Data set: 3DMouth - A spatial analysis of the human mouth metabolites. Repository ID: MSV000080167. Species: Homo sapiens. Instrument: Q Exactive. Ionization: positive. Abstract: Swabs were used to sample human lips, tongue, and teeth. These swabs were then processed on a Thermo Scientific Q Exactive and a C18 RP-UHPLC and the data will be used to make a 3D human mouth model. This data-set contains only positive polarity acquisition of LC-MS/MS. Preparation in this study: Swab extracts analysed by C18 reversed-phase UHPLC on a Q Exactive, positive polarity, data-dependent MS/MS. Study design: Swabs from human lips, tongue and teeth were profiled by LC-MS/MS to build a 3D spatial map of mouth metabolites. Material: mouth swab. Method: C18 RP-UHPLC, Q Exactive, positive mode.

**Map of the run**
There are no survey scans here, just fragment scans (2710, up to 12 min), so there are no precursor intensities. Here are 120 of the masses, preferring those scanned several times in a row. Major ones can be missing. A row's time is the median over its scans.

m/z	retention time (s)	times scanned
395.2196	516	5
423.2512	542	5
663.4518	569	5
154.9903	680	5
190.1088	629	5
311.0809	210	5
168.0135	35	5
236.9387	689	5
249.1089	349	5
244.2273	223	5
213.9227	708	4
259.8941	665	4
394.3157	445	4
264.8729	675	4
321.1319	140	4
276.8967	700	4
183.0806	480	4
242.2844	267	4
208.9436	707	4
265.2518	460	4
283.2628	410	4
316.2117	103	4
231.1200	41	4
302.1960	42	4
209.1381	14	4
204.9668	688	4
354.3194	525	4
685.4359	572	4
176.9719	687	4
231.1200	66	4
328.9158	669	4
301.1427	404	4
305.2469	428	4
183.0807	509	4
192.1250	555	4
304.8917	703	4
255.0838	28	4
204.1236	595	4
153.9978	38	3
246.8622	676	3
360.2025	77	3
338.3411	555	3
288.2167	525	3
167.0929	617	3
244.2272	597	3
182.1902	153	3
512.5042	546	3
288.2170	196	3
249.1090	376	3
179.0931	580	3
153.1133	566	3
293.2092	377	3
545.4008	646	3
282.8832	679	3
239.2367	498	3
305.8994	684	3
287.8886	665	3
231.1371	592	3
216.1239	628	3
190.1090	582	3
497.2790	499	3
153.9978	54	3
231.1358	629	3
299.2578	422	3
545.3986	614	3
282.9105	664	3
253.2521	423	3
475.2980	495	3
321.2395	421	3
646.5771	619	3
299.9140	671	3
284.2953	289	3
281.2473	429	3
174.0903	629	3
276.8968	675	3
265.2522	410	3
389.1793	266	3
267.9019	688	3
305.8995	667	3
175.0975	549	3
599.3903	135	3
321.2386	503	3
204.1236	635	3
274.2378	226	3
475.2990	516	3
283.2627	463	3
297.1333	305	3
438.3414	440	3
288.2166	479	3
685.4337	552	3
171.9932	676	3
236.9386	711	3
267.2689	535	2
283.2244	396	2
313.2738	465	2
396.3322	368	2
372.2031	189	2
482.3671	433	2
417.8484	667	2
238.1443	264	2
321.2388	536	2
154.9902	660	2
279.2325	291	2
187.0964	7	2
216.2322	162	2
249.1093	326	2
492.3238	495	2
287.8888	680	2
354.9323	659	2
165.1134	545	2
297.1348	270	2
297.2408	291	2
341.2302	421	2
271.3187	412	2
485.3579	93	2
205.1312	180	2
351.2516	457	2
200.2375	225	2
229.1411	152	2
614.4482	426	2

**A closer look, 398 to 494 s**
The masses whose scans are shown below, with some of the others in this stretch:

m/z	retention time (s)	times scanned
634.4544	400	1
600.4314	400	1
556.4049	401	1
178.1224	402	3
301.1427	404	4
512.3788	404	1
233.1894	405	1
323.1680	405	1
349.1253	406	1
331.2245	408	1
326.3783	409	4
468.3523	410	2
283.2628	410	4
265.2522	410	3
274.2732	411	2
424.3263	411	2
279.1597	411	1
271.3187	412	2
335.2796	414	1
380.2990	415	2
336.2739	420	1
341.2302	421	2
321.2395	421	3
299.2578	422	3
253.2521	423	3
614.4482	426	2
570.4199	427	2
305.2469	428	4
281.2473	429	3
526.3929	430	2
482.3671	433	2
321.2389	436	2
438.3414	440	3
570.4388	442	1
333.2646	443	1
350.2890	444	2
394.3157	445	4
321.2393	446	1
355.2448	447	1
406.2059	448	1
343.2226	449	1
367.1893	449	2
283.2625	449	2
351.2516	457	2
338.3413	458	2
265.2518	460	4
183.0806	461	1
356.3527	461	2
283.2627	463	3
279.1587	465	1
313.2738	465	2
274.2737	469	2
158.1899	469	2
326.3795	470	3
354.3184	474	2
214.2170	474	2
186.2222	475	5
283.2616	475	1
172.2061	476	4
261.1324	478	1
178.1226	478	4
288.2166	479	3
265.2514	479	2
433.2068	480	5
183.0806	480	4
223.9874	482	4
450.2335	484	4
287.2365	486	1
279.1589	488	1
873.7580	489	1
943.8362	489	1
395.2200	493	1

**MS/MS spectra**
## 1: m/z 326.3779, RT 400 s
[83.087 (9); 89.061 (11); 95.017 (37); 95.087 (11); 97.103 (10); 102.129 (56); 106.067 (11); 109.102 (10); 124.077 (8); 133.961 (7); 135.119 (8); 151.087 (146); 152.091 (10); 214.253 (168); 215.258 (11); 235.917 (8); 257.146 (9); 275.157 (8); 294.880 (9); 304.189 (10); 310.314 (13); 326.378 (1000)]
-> Tentative composition C22H48N+. A better scan would help confirm this. Estimated probability 0.75.
Peak formulas, by exact mass: 326.378 C22H48N+ (precursor); 214.253 C14H32N+; 102.129 C6H16N+; 97.103 C7H13+; 83.087 C6H11+

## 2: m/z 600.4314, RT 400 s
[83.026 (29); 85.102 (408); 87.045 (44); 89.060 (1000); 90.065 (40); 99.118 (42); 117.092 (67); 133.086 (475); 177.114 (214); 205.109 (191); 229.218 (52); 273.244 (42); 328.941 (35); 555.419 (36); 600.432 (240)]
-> Likely formula C29H58O11 ([M+NH4]+, ion C29H62NO11+). A better scan would help confirm this. Estimated probability 0.81.
Candidates for C29H58O11 [M+NH4]+, with the chance of each: CCCCCCCCCCCOCCOCCOCCOCCOCCOCCOCCOCCOCC(=O)O (in silico): 0.12; CCCCCCCCCCC(=O)OCCOCCOCCOCCOCCOCCOCCOCCOCCO (in silico): 0.03; something else: 0.85
Peak formulas, by exact mass: 600.432 C29H62NO11+ (precursor); 273.244 C16H33O3+; 229.218 C14H29O2+; 205.109 C9H17O5+; 177.114 C8H17O4+; 133.086 C6H13O3+; 117.092 C6H13O2+; 99.118 C7H15+; 89.060 C4H9O2+; 87.045 C4H7O2+; 85.102 C6H13+

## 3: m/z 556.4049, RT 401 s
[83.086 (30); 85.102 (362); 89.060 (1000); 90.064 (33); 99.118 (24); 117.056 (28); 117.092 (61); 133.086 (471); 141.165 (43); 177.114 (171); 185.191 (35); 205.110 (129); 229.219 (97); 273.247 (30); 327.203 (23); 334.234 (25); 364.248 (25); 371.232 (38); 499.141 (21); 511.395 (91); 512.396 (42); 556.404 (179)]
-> Tentative composition C27H58NO10+. A better scan would help confirm this. Estimated probability 0.68.
Candidates for C27H54O10 [M+NH4]+, with the chance of each: CCCCCCCCCCCOCCOCCOCCOCCOCCOCCOCCOCC(=O)O: 0.28; something else: 0.72
Peak formulas, by exact mass: 556.404 C27H58NO10+ (precursor); 229.219 C14H29O2+; 205.110 C9H17O5+; 177.114 C8H17O4+; 141.165 C10H21+; 133.086 C6H13O3+; 117.092 C6H13O2+; 89.060 C4H9O2+; 85.102 C6H13+

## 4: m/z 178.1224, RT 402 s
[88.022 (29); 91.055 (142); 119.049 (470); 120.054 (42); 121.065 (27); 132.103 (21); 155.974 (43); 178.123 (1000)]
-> Composition C11H16NO+; not identified further. A better scan would help confirm this. Estimated probability 0.98.
Peak formulas, by exact mass: 178.123 C11H16NO+ (precursor); 121.065 C8H9O+ loss of C3H7N; 119.049 C8H7O+ loss of C3H9N; 91.055 C7H7+ loss of C4H9NO

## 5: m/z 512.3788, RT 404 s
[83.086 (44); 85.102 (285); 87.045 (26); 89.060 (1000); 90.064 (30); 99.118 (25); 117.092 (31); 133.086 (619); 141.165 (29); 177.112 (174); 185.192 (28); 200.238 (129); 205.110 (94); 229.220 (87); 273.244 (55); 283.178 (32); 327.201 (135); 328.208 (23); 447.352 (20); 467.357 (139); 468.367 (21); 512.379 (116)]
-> Neutral losses: CH3NO to 467.357. Fragments with one fitting formula: 89.060 C4H9O2+, 85.102 C6H13+. Commonly read as 89.060 (polyethylene glycol unit), though other structures fit. Candidate ion formulas, none certain: C25H54NO9+ 0.18. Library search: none.

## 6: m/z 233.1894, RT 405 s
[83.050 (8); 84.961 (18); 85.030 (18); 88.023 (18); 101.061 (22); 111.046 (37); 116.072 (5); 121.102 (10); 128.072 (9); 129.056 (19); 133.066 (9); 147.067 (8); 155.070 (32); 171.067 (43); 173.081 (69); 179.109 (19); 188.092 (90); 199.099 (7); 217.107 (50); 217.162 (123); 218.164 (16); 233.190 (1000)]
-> Tentative composition C16H25O+. A better scan would help confirm this.

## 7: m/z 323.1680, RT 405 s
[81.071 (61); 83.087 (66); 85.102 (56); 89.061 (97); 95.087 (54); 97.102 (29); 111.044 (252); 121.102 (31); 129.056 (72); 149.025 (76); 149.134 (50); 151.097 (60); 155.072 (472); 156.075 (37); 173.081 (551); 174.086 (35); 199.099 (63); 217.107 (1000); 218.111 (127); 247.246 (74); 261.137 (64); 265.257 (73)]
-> Tentative composition C14H27O8+. A better scan would help confirm this. Estimated probability 0.85.
Peak formulas, by exact mass: 261.137 C12H21O6+ loss of C2H6O2; 217.107 C10H17O5+; 173.081 C8H13O4+; 155.072 C8H11O3+; 151.097 C6H15O4+; 149.134 C11H17+; 149.025 C8H5O3+; 129.056 C6H9O3+; 111.044 C6H7O2+; 95.087 C7H11+; 89.061 C4H9O2+; 85.102 C6H13+; 83.087 C6H11+; 81.071 C6H9+

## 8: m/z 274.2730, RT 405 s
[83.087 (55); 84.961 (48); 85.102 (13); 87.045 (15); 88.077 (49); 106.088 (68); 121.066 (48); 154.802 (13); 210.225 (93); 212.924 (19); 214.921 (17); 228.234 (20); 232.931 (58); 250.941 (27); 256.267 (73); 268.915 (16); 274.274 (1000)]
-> Tentative composition C16H36NO2+. A better scan would help confirm this. Estimated probability 0.82.
Candidates, with the chance of each: Palmitic acid, CCCCCCCCCCCCCCCC(=O)O as [M+NH4]+: 0.28; Lauryldiethanolamine, CCCCCCCCCCCCN(CCO)CCO as [M+H]+: 0.09; something else: 0.63
Peak formulas, by exact mass: 274.274 C16H36NO2+ (precursor); 256.267 C16H34NO+ loss of H2O; 228.234 C14H30NO+ loss of C2H6O; 210.225 C14H28N+; 106.088 C4H12NO2+; 88.077 C4H10NO+; 87.045 C4H7O2+; 85.102 C6H13+; 83.087 C6H11+

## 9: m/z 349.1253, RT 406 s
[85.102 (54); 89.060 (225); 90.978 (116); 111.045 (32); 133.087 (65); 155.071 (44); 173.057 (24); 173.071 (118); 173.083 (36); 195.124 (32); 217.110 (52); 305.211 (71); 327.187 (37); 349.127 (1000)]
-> Fragments with one fitting formula: 89.060 C4H9O2+, 85.102 C6H13+. Commonly read as 89.060 (polyethylene glycol unit), though other structures fit. Formula: undetermined. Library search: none.

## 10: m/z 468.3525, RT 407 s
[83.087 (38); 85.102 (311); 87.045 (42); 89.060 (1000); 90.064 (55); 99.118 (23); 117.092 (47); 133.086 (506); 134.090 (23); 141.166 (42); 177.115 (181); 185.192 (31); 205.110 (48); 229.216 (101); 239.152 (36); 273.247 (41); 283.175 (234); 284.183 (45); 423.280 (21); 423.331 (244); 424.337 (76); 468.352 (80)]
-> Neutral losses: CH3NO to 423.331. Fragments with one fitting formula: 89.060 C4H9O2+, 85.102 C6H13+. Commonly read as 89.060 (polyethylene glycol unit), though other structures fit. Formula: undetermined. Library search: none.

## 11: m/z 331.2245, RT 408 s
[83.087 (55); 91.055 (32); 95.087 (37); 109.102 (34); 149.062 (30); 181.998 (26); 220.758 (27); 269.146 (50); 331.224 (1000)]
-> Tentative composition C19H32NaO3+. Another ion of the same compound would help confirm this. Estimated probability 0.69.
Peak formulas, by exact mass: 331.224 C19H32NaO3+ (precursor); 149.062 C9H9O2+; 109.102 C8H13+; 95.087 C7H11+; 91.055 C7H7+; 83.087 C6H11+

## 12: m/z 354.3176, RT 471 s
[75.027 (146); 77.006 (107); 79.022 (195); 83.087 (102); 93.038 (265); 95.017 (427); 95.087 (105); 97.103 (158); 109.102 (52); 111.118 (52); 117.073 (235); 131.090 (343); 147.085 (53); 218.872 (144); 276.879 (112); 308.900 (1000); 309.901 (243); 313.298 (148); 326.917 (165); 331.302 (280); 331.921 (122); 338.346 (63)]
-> Fragments with one fitting formula: 111.118 C8H15+, 109.102 C8H13+, 97.103 C7H13+, 95.087 C7H11+, 83.087 C6H11+. Formula: undetermined. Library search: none.

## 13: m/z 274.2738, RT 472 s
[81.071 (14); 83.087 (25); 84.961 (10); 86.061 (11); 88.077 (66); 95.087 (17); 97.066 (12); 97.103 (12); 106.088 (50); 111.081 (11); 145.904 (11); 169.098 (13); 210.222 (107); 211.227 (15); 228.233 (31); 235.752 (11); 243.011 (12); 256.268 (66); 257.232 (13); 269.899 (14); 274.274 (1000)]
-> Neutral losses: C2H6O to 228.233. Fragments with one fitting formula: 106.088 C4H12NO2+, 88.077 C4H10NO+. Candidate ion formulas, none certain: C16H36NO2+ 0.48. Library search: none.

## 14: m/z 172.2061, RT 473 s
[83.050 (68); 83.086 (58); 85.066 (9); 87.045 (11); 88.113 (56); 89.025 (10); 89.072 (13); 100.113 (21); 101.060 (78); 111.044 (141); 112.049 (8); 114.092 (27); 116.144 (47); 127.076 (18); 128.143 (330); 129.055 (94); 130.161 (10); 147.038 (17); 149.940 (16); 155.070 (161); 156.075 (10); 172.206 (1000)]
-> Tentative composition C11H26N+. This spectrum alone may not be enough to confirm it.

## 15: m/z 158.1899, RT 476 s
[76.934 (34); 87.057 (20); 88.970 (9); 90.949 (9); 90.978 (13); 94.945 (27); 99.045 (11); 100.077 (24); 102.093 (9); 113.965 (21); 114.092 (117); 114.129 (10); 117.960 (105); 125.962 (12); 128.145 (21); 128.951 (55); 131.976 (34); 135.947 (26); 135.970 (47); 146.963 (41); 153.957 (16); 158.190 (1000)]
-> Reads as inorganic or metal-containing ion. A better scan would help confirm this. Estimated probability 0.75.

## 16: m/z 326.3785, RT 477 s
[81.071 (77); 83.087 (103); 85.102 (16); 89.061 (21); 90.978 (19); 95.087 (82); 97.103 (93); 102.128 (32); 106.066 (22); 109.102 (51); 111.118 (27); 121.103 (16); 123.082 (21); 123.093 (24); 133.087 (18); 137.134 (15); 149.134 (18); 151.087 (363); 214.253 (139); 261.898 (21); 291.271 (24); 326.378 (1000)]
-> Tentative composition C22H48N+. This spectrum alone may not be enough to confirm it.

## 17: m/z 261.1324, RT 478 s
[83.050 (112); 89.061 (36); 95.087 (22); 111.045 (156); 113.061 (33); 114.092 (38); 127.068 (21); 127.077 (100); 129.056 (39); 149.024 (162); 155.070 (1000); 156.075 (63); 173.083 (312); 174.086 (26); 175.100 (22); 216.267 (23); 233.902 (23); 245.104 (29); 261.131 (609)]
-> Likely magnesium adduct ion: MgC12H19N3O2+. Estimated probability 0.65.

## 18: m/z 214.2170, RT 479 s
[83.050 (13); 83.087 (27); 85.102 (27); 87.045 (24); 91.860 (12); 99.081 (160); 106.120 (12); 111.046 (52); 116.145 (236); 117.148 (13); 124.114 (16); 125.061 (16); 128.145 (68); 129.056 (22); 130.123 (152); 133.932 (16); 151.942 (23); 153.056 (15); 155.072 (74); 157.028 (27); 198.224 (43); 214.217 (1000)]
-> Likely formula C13H27NO ([M+H]+, ion C13H28NO+). A better scan would help confirm this. Estimated probability 0.91.
Peak formulas, by exact mass: 214.217 C13H28NO+ (precursor); 130.123 C7H16NO+ loss of C6H12; 128.145 C8H18N+ loss of C5H10O; 116.145 C7H18N+ loss of C6H10O; 99.081 C6H11O+; 85.102 C6H13+; 83.087 C6H11+; 83.050 C5H7O+

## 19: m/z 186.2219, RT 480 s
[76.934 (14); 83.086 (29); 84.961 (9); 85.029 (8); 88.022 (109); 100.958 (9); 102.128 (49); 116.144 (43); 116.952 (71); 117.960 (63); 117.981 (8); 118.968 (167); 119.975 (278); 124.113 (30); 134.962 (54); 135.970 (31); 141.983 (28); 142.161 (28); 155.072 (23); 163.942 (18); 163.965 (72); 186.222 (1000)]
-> Tentative composition C12H28N+. A better scan would help confirm this.

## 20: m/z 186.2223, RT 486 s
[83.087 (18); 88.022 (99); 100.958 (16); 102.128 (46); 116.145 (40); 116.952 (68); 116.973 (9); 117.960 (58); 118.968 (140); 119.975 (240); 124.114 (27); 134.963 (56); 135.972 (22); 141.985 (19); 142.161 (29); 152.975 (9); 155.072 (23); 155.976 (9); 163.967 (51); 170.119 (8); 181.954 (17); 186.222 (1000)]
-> Tentative composition C12H28N+. A better scan would help confirm this.

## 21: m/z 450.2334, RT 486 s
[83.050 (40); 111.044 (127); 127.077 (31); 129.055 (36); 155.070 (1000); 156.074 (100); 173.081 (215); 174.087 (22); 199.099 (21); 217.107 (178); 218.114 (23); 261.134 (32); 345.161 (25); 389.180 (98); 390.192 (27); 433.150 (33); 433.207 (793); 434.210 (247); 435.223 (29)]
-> [M+NH4]+ of C20H32O10, probably 1,4,7,14,17,20-hexaoxacyclohexacosane-8,13,21,26-tetrone, O=C1CCCCC(=O)OCCOCCOC(=O)CCCCC(=O)OCCOCCO1. Estimated probability 0.74. Likely class: Carboxylic acids and derivatives.
Candidates for C20H32O10 [M+NH4]+, with the chance of each: 1,4,7,14,17,20-hexaoxacyclohexacosane-8,13,21,26-tetrone, O=C1CCCCC(=O)OCCOCCOC(=O)CCCCC(=O)OCCOCCO1: 0.74; something else: 0.26
Peak formulas, by exact mass: 433.207 C20H33O10+ loss of NH3; 389.180 C18H29O9+ loss of C2H7NO; 217.107 C10H17O5+; 173.081 C8H13O4+; 155.070 C8H11O3+; 111.044 C6H7O2+

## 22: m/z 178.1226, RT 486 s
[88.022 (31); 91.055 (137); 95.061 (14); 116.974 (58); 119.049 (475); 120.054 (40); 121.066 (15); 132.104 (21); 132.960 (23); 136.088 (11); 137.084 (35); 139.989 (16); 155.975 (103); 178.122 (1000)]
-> Composition C11H16NO+; not identified further. A better scan would help confirm this. Estimated probability 0.97.
Peak formulas, by exact mass: 178.122 C11H16NO+ (precursor); 119.049 C8H7O+ loss of C3H9N; 91.055 C7H7+ loss of C4H9NO

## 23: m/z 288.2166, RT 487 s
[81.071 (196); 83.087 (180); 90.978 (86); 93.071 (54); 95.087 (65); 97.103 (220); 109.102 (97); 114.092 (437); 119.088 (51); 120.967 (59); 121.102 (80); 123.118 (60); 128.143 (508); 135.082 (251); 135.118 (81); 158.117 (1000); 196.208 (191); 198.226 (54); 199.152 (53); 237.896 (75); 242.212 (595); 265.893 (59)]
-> Tentative composition C15H30NO4+. This spectrum alone may not be enough to confirm it. Estimated probability 0.53.
Peak formulas, by exact mass: 242.212 C14H28NO2+ loss of CH2O2; 196.208 C13H26N+ loss of C2H4O4; 158.117 C8H16NO2+; 135.118 C10H15+; 135.082 C9H11O+; 123.118 C9H15+; 121.102 C9H13+; 119.088 C9H11+; 109.102 C8H13+; 97.103 C7H13+; 95.087 C7H11+; 93.071 C7H9+; 83.087 C6H11+; 81.071 C6H9+

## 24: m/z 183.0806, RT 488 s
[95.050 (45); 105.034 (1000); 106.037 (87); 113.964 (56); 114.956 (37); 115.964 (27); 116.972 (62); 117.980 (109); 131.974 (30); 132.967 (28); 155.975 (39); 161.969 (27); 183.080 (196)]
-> [M+H]+ of C13H10O, probably Benzophenone, O=C(c1ccccc1)c1ccccc1. Estimated probability 0.78. Likely class: Benzene and substituted derivatives.
Candidates for C13H10O [M+H]+, with the chance of each: Benzophenone, O=C(c1ccccc1)c1ccccc1: 0.78; something else: 0.22
Peak formulas, by exact mass: 183.080 C13H11O+ (precursor); 105.034 C7H5O+ benzoyl; 95.050 C6H7O+ loss of C7H4

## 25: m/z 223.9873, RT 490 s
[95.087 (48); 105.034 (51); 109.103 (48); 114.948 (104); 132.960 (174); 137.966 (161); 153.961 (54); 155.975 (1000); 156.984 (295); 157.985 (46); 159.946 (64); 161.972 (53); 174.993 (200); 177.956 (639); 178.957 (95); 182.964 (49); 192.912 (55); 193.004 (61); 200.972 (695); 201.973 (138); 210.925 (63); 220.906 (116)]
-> Reads as inorganic or metal-containing ion. Estimated probability 0.80.

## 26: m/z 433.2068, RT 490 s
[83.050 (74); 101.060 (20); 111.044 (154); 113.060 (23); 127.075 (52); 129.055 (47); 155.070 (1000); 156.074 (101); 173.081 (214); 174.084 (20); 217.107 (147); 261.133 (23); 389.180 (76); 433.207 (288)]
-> [M+H]+ of C20H32O10; best candidate, uncertain: 1,4,7,14,17,20-hexaoxacyclohexacosane-8,13,21,26-tetrone, O=C1CCCCC(=O)OCCOCCOC(=O)CCCCC(=O)OCCOCCO1. Estimated probability 0.67. Likely class: Carboxylic acids and derivatives.
Candidates for C20H32O10 [M+H]+, with the chance of each: 1,4,7,14,17,20-hexaoxacyclohexacosane-8,13,21,26-tetrone, O=C1CCCCC(=O)OCCOCCOC(=O)CCCCC(=O)OCCOCCO1: 0.67; something else: 0.33
Peak formulas, by exact mass: 433.207 C20H33O10+ (precursor); 389.180 C18H29O9+ loss of C2H4O; 217.107 C10H17O5+; 173.081 C8H13O4+; 155.070 C8H11O3+; 129.055 C6H9O3+; 127.075 C7H11O2+; 111.044 C6H7O2+; 83.050 C5H7O+

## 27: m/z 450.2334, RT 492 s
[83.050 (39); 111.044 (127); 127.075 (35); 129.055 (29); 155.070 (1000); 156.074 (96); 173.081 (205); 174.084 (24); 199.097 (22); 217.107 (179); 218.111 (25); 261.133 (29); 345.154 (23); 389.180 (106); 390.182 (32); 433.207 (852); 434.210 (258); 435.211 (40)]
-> [M+NH4]+ of C20H32O10, probably 1,4,7,14,17,20-hexaoxacyclohexacosane-8,13,21,26-tetrone, O=C1CCCCC(=O)OCCOCCOC(=O)CCCCC(=O)OCCOCCO1. Estimated probability 0.74. Likely class: Carboxylic acids and derivatives.
Candidates for C20H32O10 [M+NH4]+, with the chance of each: 1,4,7,14,17,20-hexaoxacyclohexacosane-8,13,21,26-tetrone, O=C1CCCCC(=O)OCCOCCOC(=O)CCCCC(=O)OCCOCCO1: 0.74; something else: 0.26
Peak formulas, by exact mass: 433.207 C20H33O10+ loss of NH3; 389.180 C18H29O9+ loss of C2H7NO; 217.107 C10H17O5+; 173.081 C8H13O4+; 155.070 C8H11O3+; 111.044 C6H7O2+

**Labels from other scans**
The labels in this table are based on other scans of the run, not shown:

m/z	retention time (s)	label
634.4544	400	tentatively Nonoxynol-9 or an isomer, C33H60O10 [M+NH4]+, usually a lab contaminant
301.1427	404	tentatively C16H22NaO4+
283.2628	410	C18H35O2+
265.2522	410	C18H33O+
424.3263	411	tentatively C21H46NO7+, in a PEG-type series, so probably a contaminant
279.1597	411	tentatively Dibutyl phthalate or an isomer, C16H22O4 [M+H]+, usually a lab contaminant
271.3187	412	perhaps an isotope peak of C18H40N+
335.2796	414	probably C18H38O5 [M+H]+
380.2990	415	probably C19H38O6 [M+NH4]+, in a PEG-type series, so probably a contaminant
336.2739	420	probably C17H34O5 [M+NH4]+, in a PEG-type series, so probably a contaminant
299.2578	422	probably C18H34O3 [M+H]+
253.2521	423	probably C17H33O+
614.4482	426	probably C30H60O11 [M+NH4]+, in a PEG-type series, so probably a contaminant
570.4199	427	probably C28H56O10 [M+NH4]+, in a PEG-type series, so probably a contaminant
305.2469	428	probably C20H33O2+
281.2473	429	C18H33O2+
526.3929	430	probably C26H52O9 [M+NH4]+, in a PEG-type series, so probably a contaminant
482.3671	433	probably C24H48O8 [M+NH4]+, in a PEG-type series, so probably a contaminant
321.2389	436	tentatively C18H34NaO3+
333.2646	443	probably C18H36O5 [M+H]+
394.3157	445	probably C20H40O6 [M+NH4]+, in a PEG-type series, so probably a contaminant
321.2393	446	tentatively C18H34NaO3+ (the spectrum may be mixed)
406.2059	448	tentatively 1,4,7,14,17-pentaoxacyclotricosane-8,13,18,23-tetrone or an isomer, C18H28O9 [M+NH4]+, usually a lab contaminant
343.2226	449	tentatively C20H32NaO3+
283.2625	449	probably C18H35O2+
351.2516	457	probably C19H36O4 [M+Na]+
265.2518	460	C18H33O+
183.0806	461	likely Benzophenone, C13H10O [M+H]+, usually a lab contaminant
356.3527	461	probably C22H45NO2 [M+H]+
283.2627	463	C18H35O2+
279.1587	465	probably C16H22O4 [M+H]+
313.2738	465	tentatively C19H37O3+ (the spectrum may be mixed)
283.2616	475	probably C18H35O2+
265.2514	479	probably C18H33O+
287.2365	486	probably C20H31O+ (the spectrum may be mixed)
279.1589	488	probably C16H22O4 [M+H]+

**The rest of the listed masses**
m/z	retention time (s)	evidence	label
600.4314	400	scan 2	probably C29H58O11 [M+NH4]+, in a PEG-type series, so probably a contaminant
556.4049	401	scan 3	tentatively C27H58NO10+, in a PEG-type series, so probably a contaminant
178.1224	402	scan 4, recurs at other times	probably C11H16NO+ (perhaps background, or a peak's tail)
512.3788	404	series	likely a PEG-type polymer or detergent, in a series with steps of C2H4O
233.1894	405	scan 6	tentatively C16H25O+
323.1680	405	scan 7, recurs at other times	tentatively C14H27O8+ (perhaps background, or a peak's tail)
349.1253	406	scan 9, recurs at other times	unassigned (perhaps background, or a peak's tail)
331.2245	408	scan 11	tentatively C19H32NaO3+
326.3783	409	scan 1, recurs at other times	tentatively C22H48N+ (perhaps background, or a peak's tail)
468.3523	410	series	likely a PEG-type polymer or detergent, in a series with steps of C2H4O
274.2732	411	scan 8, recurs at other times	tentatively C16H36NO2+ (perhaps background, or a peak's tail)
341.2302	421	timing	probably [M+Na]+ of the molecule that gives 336.2739 (C17H34O5), in a PEG-type series, so probably a contaminant
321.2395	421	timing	probably [M+Na]+ of the molecule that gives 299.2578 (C18H34O3)
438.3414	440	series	likely a PEG-type polymer or detergent, in a series with steps of C2H4O
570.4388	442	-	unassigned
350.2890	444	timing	probably [M+NH4]+ of the molecule that gives 333.2646 (C18H36O5)
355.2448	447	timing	probably [M+Na]+ of the molecule that gives 333.2646 (C18H36O5)
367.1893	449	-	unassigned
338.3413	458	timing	probably [M+H-H2O]+ of the molecule that gives 356.3527 (C22H45NO2)
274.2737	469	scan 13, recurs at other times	unassigned (perhaps background, or a peak's tail)
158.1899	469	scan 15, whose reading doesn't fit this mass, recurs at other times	unassigned (perhaps background, or a peak's tail)
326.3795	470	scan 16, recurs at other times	tentatively C22H48N+ (perhaps background, or a peak's tail)
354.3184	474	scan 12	unassigned
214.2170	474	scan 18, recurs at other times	probably C13H27NO [M+H]+ (perhaps background, or a peak's tail)
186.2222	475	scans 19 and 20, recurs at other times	tentatively C12H28N+ (perhaps background, or a peak's tail)
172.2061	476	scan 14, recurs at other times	tentatively C11H26N+ (perhaps background, or a peak's tail)
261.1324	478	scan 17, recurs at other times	probably a magnesium adduct ion (perhaps background, or a peak's tail)
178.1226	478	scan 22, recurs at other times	probably C11H16NO+ (perhaps background, or a peak's tail)
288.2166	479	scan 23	tentatively C15H30NO4+
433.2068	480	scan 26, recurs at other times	tentatively 1,4,7,14,17,20-hexaoxacyclohexacosane-8,13,21,26-tetrone, C20H32O10 [M+H]+, usually a lab contaminant (perhaps background, or a peak's tail)
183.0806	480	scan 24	likely Benzophenone, C13H10O [M+H]+, usually a lab contaminant
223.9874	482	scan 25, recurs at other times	probably an inorganic or metal-containing ion (perhaps background, or a peak's tail)
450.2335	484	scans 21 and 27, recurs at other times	likely 1,4,7,14,17,20-hexaoxacyclohexacosane-8,13,21,26-tetrone, C20H32O10 [M+NH4]+, usually a lab contaminant (perhaps background, or a peak's tail)
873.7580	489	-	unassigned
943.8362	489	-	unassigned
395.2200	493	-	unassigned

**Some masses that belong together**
- At 420 s, 2 masses probably come from one molecule, C17H34O5, in a PEG-type series, so probably a contaminant: 336.2739 [M+NH4]+ and 341.2302 [M+Na]+.
- At 422 s, 2 masses probably come from one molecule, C18H34O3: 299.2578 [M+H]+ and 321.2395 [M+Na]+.
- At 443 s, 3 masses probably come from one molecule, C18H36O5: 333.2646 [M+H]+, 355.2448 [M+Na]+ and 350.2890 [M+NH4]+.
- At 461 s, 2 masses probably come from one molecule, C22H45NO2: 356.3527 [M+H]+ and 338.3413 [M+H-H2O]+.